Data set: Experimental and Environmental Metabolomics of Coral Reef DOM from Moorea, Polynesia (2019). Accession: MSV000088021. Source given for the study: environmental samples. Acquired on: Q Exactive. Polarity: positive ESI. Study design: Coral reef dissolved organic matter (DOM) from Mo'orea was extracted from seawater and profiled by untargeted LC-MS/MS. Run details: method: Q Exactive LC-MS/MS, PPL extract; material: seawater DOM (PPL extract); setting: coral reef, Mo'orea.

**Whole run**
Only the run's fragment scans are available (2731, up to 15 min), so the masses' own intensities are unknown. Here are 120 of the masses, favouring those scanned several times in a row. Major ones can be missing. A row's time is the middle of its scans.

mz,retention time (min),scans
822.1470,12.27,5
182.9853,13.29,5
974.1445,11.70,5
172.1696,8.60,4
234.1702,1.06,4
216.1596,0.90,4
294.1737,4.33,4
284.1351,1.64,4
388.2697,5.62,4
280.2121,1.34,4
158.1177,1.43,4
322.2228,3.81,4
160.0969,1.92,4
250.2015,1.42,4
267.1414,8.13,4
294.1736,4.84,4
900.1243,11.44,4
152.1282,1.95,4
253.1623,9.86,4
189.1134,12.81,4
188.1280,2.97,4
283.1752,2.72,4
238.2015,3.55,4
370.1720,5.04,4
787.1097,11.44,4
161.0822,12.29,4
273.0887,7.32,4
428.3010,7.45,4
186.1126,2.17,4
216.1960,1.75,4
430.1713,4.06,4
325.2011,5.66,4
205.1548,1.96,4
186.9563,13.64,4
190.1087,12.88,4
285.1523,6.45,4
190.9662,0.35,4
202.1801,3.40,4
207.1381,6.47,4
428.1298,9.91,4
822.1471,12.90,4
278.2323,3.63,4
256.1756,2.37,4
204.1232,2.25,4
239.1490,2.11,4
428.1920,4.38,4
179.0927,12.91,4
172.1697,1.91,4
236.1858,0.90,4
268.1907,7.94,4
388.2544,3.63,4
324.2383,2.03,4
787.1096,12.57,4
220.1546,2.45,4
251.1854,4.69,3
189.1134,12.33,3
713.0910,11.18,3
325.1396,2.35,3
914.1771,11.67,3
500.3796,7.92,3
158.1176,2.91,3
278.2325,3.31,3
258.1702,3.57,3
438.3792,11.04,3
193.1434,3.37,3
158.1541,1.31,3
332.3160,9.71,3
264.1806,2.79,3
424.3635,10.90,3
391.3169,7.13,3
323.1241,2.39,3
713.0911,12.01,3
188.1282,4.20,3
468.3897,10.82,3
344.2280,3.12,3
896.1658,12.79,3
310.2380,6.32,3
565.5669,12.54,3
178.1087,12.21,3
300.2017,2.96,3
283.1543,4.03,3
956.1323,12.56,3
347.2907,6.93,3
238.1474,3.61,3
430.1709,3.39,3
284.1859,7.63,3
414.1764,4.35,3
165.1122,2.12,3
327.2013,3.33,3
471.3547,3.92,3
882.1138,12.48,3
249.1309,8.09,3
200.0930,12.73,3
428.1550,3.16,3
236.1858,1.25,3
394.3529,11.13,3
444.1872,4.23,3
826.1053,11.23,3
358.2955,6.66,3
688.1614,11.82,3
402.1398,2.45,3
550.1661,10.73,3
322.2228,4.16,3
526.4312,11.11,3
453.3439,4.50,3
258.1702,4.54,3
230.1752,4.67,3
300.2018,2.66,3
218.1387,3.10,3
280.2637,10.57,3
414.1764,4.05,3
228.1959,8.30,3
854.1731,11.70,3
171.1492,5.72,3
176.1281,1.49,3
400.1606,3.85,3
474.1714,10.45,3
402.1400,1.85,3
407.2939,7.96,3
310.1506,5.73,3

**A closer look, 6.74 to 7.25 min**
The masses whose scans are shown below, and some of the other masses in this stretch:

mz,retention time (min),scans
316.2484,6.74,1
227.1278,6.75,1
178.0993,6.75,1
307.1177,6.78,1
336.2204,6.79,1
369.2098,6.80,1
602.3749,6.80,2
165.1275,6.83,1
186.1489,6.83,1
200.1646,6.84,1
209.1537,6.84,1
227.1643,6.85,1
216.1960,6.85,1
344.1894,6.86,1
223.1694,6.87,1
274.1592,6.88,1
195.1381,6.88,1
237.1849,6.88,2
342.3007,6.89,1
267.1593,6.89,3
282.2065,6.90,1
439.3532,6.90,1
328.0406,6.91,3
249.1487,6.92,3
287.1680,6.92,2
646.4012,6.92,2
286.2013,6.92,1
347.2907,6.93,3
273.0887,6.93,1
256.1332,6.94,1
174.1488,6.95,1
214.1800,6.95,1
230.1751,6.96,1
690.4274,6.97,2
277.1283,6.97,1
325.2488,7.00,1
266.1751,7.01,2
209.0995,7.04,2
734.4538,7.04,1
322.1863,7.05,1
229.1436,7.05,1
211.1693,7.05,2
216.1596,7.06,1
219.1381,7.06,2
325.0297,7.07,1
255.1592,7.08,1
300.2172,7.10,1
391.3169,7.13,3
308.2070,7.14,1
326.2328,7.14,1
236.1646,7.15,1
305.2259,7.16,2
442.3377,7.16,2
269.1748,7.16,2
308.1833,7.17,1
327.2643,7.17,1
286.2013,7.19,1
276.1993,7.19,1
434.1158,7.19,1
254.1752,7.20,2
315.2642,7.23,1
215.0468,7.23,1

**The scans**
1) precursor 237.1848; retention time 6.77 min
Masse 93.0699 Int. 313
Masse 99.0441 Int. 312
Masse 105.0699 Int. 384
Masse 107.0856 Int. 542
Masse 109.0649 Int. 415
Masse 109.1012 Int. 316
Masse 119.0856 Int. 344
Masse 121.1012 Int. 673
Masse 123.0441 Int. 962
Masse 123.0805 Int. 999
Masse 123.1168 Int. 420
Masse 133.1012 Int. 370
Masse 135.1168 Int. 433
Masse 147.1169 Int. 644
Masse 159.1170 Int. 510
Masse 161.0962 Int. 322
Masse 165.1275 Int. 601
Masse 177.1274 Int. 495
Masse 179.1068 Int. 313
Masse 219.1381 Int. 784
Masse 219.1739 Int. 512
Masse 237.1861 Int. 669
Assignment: Mass differences fit H2O to 219.1739. Likely formula C15H24O2 ([M+H]+, ion C15H25O2+). Estimated probability 0.78.

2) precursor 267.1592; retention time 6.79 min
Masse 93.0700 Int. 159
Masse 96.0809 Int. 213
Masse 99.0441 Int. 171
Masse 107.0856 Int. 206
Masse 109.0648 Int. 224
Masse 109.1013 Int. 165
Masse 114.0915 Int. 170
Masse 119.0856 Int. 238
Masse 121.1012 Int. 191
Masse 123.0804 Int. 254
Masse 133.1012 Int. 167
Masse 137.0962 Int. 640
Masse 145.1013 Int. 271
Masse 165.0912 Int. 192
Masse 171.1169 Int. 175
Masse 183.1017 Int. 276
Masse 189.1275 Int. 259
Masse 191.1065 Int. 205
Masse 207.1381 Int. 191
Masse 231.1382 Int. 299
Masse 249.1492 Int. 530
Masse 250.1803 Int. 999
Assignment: Mass differences fit H2O to 249.1492, 2 H2O to 231.1382, C2H4O2 to 207.1381. Composition C15H23O4+; not identified further. Estimated probability 1.00.

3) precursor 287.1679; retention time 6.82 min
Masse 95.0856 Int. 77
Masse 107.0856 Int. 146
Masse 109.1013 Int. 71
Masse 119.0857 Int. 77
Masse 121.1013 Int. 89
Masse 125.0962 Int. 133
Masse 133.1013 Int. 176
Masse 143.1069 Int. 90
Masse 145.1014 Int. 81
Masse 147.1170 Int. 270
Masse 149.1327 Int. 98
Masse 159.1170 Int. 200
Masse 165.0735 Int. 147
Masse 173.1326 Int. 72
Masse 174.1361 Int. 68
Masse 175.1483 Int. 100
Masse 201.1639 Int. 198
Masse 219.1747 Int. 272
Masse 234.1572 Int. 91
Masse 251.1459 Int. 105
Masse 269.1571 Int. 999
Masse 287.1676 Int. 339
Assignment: Mass differences fit H2O to 269.1571, 2 H2O to 251.1459. Likely formula C15H26O3S ([M+H]+, ion C15H27O3S+). Estimated probability 0.87.

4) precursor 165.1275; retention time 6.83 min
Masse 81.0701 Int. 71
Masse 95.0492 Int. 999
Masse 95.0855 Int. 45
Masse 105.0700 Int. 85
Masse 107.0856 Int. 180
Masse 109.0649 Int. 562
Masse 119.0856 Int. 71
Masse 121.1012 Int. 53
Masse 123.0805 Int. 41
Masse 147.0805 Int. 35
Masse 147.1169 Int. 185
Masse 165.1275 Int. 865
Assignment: Assigned ions: 147.1169 C11H15+, 109.0649 C7H9O+, 95.0492 C6H7O+. Composition C11H17O+; not identified further. Estimated probability 1.00.

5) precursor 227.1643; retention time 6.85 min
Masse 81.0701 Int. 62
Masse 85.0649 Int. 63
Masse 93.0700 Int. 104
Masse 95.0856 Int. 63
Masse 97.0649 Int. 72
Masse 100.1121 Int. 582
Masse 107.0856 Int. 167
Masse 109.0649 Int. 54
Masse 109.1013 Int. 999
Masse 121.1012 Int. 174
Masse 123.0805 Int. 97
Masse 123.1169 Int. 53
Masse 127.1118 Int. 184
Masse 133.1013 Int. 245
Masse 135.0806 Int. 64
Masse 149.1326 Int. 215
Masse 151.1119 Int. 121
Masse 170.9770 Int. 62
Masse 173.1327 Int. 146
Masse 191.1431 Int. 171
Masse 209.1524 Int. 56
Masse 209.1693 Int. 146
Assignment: Mass differences fit 2 H2O to 191.1431, 3 H2O to 173.1327. Likely formula C13H22O3 ([M+H]+, ion C13H23O3+). Estimated probability 0.88.

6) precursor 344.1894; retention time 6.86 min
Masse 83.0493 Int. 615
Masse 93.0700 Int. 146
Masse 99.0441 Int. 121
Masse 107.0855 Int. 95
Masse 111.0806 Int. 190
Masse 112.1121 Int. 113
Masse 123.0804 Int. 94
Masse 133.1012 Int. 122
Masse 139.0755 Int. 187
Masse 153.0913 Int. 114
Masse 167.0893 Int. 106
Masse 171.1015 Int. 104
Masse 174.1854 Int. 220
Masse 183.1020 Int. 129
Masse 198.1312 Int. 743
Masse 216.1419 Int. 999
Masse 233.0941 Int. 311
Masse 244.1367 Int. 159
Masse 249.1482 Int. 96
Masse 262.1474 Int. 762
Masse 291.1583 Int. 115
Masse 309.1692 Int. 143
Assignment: Mass differences fit C6H10O4 to 198.1312. Likely formula C17H29NO4S ([M+H]+, ion C17H30NO4S+). This scan alone may not settle the call. Estimated probability 0.81.

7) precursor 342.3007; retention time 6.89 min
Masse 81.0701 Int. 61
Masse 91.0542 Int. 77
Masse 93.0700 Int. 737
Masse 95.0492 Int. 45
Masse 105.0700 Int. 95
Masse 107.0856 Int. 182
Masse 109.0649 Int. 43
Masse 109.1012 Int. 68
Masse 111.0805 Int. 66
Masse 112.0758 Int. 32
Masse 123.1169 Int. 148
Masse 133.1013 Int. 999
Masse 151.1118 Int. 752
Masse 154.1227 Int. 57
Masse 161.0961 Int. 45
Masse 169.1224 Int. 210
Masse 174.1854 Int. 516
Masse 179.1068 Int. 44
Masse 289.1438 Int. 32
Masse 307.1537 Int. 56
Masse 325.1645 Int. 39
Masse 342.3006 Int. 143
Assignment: Tentative formulas, best first: C20H40NO3+ 0.86. The first would be C20H39NO3 as [M+H]+. Assuming C20H40NO3+: fragment formulas: 151.1118 C10H15O+, 133.1013 C10H13+.

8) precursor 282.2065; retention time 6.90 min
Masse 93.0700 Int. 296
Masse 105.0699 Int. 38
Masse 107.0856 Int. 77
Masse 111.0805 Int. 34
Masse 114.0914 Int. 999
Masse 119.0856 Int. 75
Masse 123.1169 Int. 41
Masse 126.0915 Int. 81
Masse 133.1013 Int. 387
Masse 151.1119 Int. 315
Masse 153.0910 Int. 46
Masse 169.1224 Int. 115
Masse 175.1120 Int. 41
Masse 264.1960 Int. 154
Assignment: Assigned ions: 133.1013 C10H13+, 114.0914 C6H12NO+. Likely formula C16H27NO3 ([M+H]+, ion C16H28NO3+). Estimated probability 0.89.

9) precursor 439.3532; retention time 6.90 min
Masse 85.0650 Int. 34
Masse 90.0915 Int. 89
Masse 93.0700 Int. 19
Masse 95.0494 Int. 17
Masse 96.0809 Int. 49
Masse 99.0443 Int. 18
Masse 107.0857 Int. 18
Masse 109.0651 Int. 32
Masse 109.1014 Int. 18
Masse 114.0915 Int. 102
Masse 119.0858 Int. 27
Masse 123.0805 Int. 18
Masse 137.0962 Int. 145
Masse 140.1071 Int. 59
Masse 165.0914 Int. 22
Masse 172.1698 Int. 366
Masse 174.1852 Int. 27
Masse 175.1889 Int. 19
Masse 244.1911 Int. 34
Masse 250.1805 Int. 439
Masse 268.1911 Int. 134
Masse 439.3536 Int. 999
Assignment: Fragments: 250.1805 C15H24NO2+, 172.1698 C10H22NO+, 137.0962 C9H13O+. Ion formula probably C25H47N2O4+. Estimated probability 0.72.

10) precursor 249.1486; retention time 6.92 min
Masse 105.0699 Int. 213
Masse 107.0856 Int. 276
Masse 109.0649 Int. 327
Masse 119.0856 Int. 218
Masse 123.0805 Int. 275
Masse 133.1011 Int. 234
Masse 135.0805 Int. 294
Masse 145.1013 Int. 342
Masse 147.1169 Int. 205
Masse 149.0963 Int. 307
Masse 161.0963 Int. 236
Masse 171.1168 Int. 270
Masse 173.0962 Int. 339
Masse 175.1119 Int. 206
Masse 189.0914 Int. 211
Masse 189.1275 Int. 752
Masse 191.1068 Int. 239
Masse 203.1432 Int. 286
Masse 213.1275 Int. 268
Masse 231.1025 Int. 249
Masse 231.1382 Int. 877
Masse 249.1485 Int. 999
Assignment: Composition C15H21O3+; not identified further. Estimated probability 1.00. Likely class: Prenol lipids.

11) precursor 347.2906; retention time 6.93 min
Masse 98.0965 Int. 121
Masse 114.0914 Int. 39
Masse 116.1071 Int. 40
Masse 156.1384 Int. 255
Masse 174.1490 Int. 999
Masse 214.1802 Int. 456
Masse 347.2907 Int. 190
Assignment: Composition C18H39N2O4+; not identified further. Estimated probability 0.92.

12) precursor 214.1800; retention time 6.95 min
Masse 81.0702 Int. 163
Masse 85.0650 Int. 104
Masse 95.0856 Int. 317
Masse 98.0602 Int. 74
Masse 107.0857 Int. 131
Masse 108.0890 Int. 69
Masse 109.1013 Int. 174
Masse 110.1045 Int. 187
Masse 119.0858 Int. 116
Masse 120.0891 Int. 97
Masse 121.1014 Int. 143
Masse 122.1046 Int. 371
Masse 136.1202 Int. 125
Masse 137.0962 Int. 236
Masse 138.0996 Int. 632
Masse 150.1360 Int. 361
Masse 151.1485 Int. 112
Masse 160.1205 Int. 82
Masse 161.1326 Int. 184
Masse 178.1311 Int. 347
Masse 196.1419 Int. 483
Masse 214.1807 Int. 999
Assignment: Ion formula probably C12H24NO2+.

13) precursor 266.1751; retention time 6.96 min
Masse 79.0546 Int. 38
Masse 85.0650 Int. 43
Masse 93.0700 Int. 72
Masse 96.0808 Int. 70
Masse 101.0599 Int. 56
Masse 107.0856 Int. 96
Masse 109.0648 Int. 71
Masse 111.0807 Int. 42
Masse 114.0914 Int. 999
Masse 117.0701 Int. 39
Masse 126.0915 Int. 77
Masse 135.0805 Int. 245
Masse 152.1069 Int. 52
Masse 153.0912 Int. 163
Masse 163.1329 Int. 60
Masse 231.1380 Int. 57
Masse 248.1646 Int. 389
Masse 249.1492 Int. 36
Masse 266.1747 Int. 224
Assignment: Fragments: 248.1646 C15H22NO2+, 153.0912 C9H13O2+, 135.0805 C9H11O+, 114.0914 C6H12NO+. Composition C15H24NO3+; not identified further. Estimated probability 1.00.

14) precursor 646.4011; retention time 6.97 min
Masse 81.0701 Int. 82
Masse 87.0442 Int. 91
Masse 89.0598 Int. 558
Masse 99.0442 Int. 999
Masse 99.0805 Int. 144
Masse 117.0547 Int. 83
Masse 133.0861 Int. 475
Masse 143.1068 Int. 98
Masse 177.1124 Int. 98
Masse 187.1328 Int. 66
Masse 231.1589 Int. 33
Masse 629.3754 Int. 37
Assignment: Likely formula C29H56O14 ([M+NH4]+, ion C29H60NO14+). Estimated probability 0.99. Likely class: Carboxylic acids and derivatives.
Candidates for C29H56O14 [M+NH4]+, with the chance of each:
- C#CCOCCOCCOCCOCCOCCOCCOCCOCCOCCOCCOCCOCCOCCO (0.21)
- other (0.79)

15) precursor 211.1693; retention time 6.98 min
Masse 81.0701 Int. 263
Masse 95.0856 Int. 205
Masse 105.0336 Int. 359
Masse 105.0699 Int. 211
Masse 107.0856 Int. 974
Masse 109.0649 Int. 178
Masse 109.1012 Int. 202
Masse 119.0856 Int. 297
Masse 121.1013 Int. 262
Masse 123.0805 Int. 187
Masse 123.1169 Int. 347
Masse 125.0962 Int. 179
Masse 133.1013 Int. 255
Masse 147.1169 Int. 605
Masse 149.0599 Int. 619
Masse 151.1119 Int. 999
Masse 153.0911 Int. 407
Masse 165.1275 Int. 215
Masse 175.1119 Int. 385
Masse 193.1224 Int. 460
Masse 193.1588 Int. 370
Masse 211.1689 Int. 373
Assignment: Mass differences fit H2O to 193.1588, C2H6O to 165.1275. Assigned ions: 151.1119 C10H15O+, 147.1169 C11H15+, 107.0856 C8H11+. Likely formula C13H22O2 ([M+H]+, ion C13H23O2+). Estimated probability 0.82.

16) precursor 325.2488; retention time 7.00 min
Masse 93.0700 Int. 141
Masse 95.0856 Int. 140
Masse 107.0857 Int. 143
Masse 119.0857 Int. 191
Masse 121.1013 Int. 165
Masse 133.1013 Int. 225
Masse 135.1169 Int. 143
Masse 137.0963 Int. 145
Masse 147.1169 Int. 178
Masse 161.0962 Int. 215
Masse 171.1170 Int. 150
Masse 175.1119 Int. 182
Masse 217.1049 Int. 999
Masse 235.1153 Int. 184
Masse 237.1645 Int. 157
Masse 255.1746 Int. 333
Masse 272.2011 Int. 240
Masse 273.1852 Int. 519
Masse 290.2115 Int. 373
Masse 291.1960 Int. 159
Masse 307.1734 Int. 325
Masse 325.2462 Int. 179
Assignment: Mass differences fit H2O + NH3 to 290.2115. Likely formula C18H32N2O3 ([M+H]+, ion C18H33N2O3+). This scan alone may not settle the call. Estimated probability 0.85.

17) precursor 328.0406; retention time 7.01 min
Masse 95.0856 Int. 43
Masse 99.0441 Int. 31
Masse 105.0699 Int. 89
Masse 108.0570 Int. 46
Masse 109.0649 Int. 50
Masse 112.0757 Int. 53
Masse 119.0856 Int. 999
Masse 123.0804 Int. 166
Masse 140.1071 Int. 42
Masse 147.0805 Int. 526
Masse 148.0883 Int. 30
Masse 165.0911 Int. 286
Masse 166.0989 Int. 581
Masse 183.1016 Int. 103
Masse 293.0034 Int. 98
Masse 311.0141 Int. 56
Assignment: Small ions: 123.0804 C8H11O+, 119.0856 C9H11+, 112.0757 C6H10NO+, 105.0699 C8H9+. Tentative formulas, best first: C14H15ClNO4S+ 0.42.

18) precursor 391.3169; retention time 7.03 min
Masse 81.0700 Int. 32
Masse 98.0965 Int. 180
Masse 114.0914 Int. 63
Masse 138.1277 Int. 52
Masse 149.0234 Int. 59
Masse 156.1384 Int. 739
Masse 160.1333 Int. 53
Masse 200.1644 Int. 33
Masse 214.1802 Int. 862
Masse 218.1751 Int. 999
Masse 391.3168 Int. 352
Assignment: Ion formula probably C20H43N2O5+. This ion alone may not settle the call. Estimated probability 0.57.

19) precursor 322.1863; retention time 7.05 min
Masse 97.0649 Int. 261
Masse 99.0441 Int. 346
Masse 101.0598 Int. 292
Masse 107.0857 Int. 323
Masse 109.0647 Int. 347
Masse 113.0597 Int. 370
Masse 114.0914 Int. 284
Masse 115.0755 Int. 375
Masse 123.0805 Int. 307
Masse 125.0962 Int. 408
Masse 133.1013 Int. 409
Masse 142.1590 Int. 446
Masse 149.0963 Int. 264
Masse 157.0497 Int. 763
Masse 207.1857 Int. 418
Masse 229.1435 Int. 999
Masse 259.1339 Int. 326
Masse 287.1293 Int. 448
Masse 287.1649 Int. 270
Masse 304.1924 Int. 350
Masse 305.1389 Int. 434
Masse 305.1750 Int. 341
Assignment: Fragment formulas: 229.1435 C12H21O4+, 157.0497 C7H9O4+, 142.1590 C9H20N+, 133.1013 C10H13+. Ion formula probably C14H28NO7+. Estimated probability 0.56.

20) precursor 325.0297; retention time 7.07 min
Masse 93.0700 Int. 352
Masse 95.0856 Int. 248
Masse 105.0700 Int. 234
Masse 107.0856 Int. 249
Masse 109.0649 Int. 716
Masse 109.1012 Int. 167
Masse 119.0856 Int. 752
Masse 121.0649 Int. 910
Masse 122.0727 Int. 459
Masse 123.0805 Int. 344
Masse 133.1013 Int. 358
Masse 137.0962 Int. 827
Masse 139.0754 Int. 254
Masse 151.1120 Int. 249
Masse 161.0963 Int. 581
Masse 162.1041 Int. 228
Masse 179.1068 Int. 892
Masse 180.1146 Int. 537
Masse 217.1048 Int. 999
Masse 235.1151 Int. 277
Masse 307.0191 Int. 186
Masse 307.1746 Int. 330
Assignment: Mass differences fit H2O to 307.0191. Small ions: 123.0805 C8H11O+, 121.0649 C8H9O+, 119.0856 C9H11+, 109.0649 C7H9O+, 93.0700 C7H9+.

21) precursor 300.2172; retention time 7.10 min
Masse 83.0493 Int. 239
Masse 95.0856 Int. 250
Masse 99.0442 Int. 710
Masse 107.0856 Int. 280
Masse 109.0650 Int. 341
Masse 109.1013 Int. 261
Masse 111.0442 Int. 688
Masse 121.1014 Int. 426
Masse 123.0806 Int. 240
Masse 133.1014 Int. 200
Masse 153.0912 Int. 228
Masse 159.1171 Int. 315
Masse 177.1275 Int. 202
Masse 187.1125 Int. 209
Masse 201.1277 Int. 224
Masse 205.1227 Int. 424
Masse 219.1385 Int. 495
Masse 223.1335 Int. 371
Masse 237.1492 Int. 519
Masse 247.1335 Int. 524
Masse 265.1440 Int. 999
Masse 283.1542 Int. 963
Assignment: Likely formula C16H26O4 ([M+NH4]+, ion C16H30NO4+). Estimated probability 0.84.

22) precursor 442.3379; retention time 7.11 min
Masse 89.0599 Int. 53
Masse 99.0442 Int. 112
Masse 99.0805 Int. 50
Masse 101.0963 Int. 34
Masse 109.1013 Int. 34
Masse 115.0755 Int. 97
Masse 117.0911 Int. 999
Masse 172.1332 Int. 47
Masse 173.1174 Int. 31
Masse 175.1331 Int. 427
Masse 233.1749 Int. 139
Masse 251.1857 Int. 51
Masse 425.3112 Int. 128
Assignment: Mass differences fit NH3 to 425.3112. Fragment formulas: 233.1749 C12H25O4+, 175.1331 C9H19O3+, 117.0911 C6H13O2+. [M+NH4]+ of C21H44O8; probably PPG (7), CC(O)COC(C)COC(C)COC(C)COC(C)COC(C)COC(C)CO or a near isomer. Estimated probability 0.78. Likely class: Organooxygen compounds.
Candidates for C21H44O8 [M+NH4]+, with the chance of each:
- PPG (7), CC(O)COC(C)COC(C)COC(C)COC(C)COC(C)COC(C)CO (0.43)
- OCCCOCCCOCCCOCCCOCCCOCCCOCCCO (0.10)
- CC(O)COCC(C)OCC(C)OCC(C)OCC(C)OCC(C)OCC(C)O (0.07)
- other (0.40)

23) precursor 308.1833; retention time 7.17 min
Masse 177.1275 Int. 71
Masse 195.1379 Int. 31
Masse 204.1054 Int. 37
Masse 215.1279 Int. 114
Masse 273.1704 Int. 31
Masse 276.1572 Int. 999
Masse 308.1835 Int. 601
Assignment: Composition C15H27NNaO4+; not identified further. This ion alone may not settle the call. Estimated probability 0.97.

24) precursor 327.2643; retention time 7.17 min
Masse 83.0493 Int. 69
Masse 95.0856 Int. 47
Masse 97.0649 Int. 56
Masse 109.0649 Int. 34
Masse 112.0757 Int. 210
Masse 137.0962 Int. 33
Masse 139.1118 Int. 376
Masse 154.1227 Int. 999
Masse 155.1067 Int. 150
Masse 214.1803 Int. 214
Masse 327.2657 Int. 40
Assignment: Assigned product ions: 214.1803 C12H24NO2+, 154.1227 C9H16NO+, 139.1118 C9H15O+, 112.0757 C6H10NO+. Composition C18H35N2O3+; not identified further. Estimated probability 0.97.

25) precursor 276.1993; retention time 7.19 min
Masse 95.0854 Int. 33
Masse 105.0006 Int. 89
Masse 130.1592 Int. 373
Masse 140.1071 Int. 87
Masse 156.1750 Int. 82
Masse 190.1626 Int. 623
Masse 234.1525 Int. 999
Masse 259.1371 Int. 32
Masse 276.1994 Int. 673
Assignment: Mass differences fit C3H6 to 234.1525. Ion formula probably C14H30NO2S+. Estimated probability 0.59.

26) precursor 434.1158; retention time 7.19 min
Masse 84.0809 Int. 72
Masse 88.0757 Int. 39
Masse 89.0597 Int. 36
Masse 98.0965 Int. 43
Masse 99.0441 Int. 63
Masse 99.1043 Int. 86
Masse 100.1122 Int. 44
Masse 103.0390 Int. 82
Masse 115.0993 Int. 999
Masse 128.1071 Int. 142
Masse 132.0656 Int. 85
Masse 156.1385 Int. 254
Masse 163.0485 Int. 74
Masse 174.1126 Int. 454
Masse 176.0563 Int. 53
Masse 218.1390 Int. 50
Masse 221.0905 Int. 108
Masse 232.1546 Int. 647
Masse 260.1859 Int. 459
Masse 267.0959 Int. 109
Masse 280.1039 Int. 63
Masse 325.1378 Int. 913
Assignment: Small ions: 174.1126 C8H16NO3+, 156.1385 C9H18NO+, 132.0656 C5H10NO3+, 128.1071 C7H14NO+, 103.0390 C4H7O3+. Tentative formulas, best first: C14H28NO10S2+ 0.25.

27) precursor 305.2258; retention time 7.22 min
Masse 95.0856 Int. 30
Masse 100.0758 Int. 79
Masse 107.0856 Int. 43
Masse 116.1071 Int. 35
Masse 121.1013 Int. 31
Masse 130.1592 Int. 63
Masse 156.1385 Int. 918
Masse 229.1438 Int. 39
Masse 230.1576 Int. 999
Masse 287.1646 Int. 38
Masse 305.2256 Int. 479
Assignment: Ion formula probably C15H33N2O2S+. Estimated probability 0.75.

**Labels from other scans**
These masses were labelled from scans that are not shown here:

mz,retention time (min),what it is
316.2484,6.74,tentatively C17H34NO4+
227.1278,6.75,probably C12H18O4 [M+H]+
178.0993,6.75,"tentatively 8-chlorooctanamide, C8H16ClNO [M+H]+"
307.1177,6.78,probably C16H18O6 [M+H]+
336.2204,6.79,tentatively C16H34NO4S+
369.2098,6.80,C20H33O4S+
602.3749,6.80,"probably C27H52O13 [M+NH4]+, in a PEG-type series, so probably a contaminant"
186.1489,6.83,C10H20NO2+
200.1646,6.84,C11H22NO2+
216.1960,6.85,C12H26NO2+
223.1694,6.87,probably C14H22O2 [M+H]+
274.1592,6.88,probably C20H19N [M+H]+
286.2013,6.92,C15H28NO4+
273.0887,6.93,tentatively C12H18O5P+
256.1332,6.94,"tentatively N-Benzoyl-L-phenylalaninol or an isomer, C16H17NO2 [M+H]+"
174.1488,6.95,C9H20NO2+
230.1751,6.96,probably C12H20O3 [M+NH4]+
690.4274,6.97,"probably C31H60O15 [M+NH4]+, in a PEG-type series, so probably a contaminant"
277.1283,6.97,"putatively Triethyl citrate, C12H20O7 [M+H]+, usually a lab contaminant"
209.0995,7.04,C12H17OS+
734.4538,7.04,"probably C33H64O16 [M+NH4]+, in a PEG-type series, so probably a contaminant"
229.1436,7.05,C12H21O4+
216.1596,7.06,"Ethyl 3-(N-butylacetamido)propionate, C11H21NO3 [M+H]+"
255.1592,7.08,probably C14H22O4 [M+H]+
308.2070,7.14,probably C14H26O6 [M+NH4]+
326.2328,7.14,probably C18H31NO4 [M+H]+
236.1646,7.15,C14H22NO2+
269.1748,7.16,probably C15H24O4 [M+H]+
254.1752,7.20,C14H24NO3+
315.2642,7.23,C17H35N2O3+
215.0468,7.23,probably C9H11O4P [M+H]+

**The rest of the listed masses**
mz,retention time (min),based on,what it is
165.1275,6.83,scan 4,C11H17O+
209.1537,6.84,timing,probably [M+H-H2O]+ of the molecule that gives 227.1643 (C13H22O3)
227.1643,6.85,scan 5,probably C13H22O3 [M+H]+
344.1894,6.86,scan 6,probably C17H29NO4S [M+H]+
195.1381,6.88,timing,probably [M+H-H2O]+ of the molecule that gives 230.1751 (C12H20O3)
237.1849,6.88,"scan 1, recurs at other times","probably C15H24O2 [M+H]+ (perhaps background, or a peak's tail)"
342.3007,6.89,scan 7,unknown
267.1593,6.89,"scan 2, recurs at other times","C15H23O4+ (perhaps background, or a peak's tail)"
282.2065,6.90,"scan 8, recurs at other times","probably C16H27NO3 [M+H]+ (perhaps background, or a peak's tail)"
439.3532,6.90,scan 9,tentatively C25H47N2O4+
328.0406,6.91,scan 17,unknown
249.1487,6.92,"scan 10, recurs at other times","C15H21O3+ (perhaps background, or a peak's tail)"
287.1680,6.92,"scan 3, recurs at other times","probably C15H26O3S [M+H]+ (perhaps background, or a peak's tail)"
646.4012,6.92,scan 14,"probably C29H56O14 [M+NH4]+, in a PEG-type series, so probably a contaminant"
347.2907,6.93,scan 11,C18H39N2O4+
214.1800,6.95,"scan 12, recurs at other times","tentatively C12H24NO2+ (perhaps background, or a peak's tail)"
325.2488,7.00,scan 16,probably C18H32N2O3 [M+H]+
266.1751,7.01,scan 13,C15H24NO3+
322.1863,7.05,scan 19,tentatively C14H28NO7+
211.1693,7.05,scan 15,probably C13H22O2 [M+H]+
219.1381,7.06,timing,probably [M+H-2H2O]+ of the molecule that gives 255.1592 (C14H22O4)
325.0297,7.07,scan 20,unknown
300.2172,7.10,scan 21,probably C16H26O4 [M+NH4]+
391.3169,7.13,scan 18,tentatively C20H43N2O5+
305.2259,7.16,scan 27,tentatively C15H33N2O2S+
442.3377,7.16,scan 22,"likely PPG (7) or an isomer, C21H44O8 [M+NH4]+, usually a lab contaminant"
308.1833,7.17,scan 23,probably C15H27NNaO4+
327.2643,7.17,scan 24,C18H35N2O3+
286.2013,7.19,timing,probably [M+NH4]+ of the molecule that gives 269.1748 (C15H24O4)
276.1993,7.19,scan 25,tentatively C14H30NO2S+
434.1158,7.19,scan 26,unknown

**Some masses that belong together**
- At 6.85 min, 2 masses probably come from one molecule, C13H22O3: 227.1643 [M+H]+ and 209.1537 [M+H-H2O]+.
- At 6.96 min, 2 masses probably come from one molecule, C12H20O3: 230.1751 [M+NH4]+ and 195.1381 [M+H-H2O]+.
- At 7.08 min, 2 masses probably come from one molecule, C14H22O4: 255.1592 [M+H]+ and 219.1381 [M+H-2H2O]+.
- At 7.16 min, 2 masses probably come from one molecule, C15H24O4: 269.1748 [M+H]+ and 286.2013 [M+NH4]+.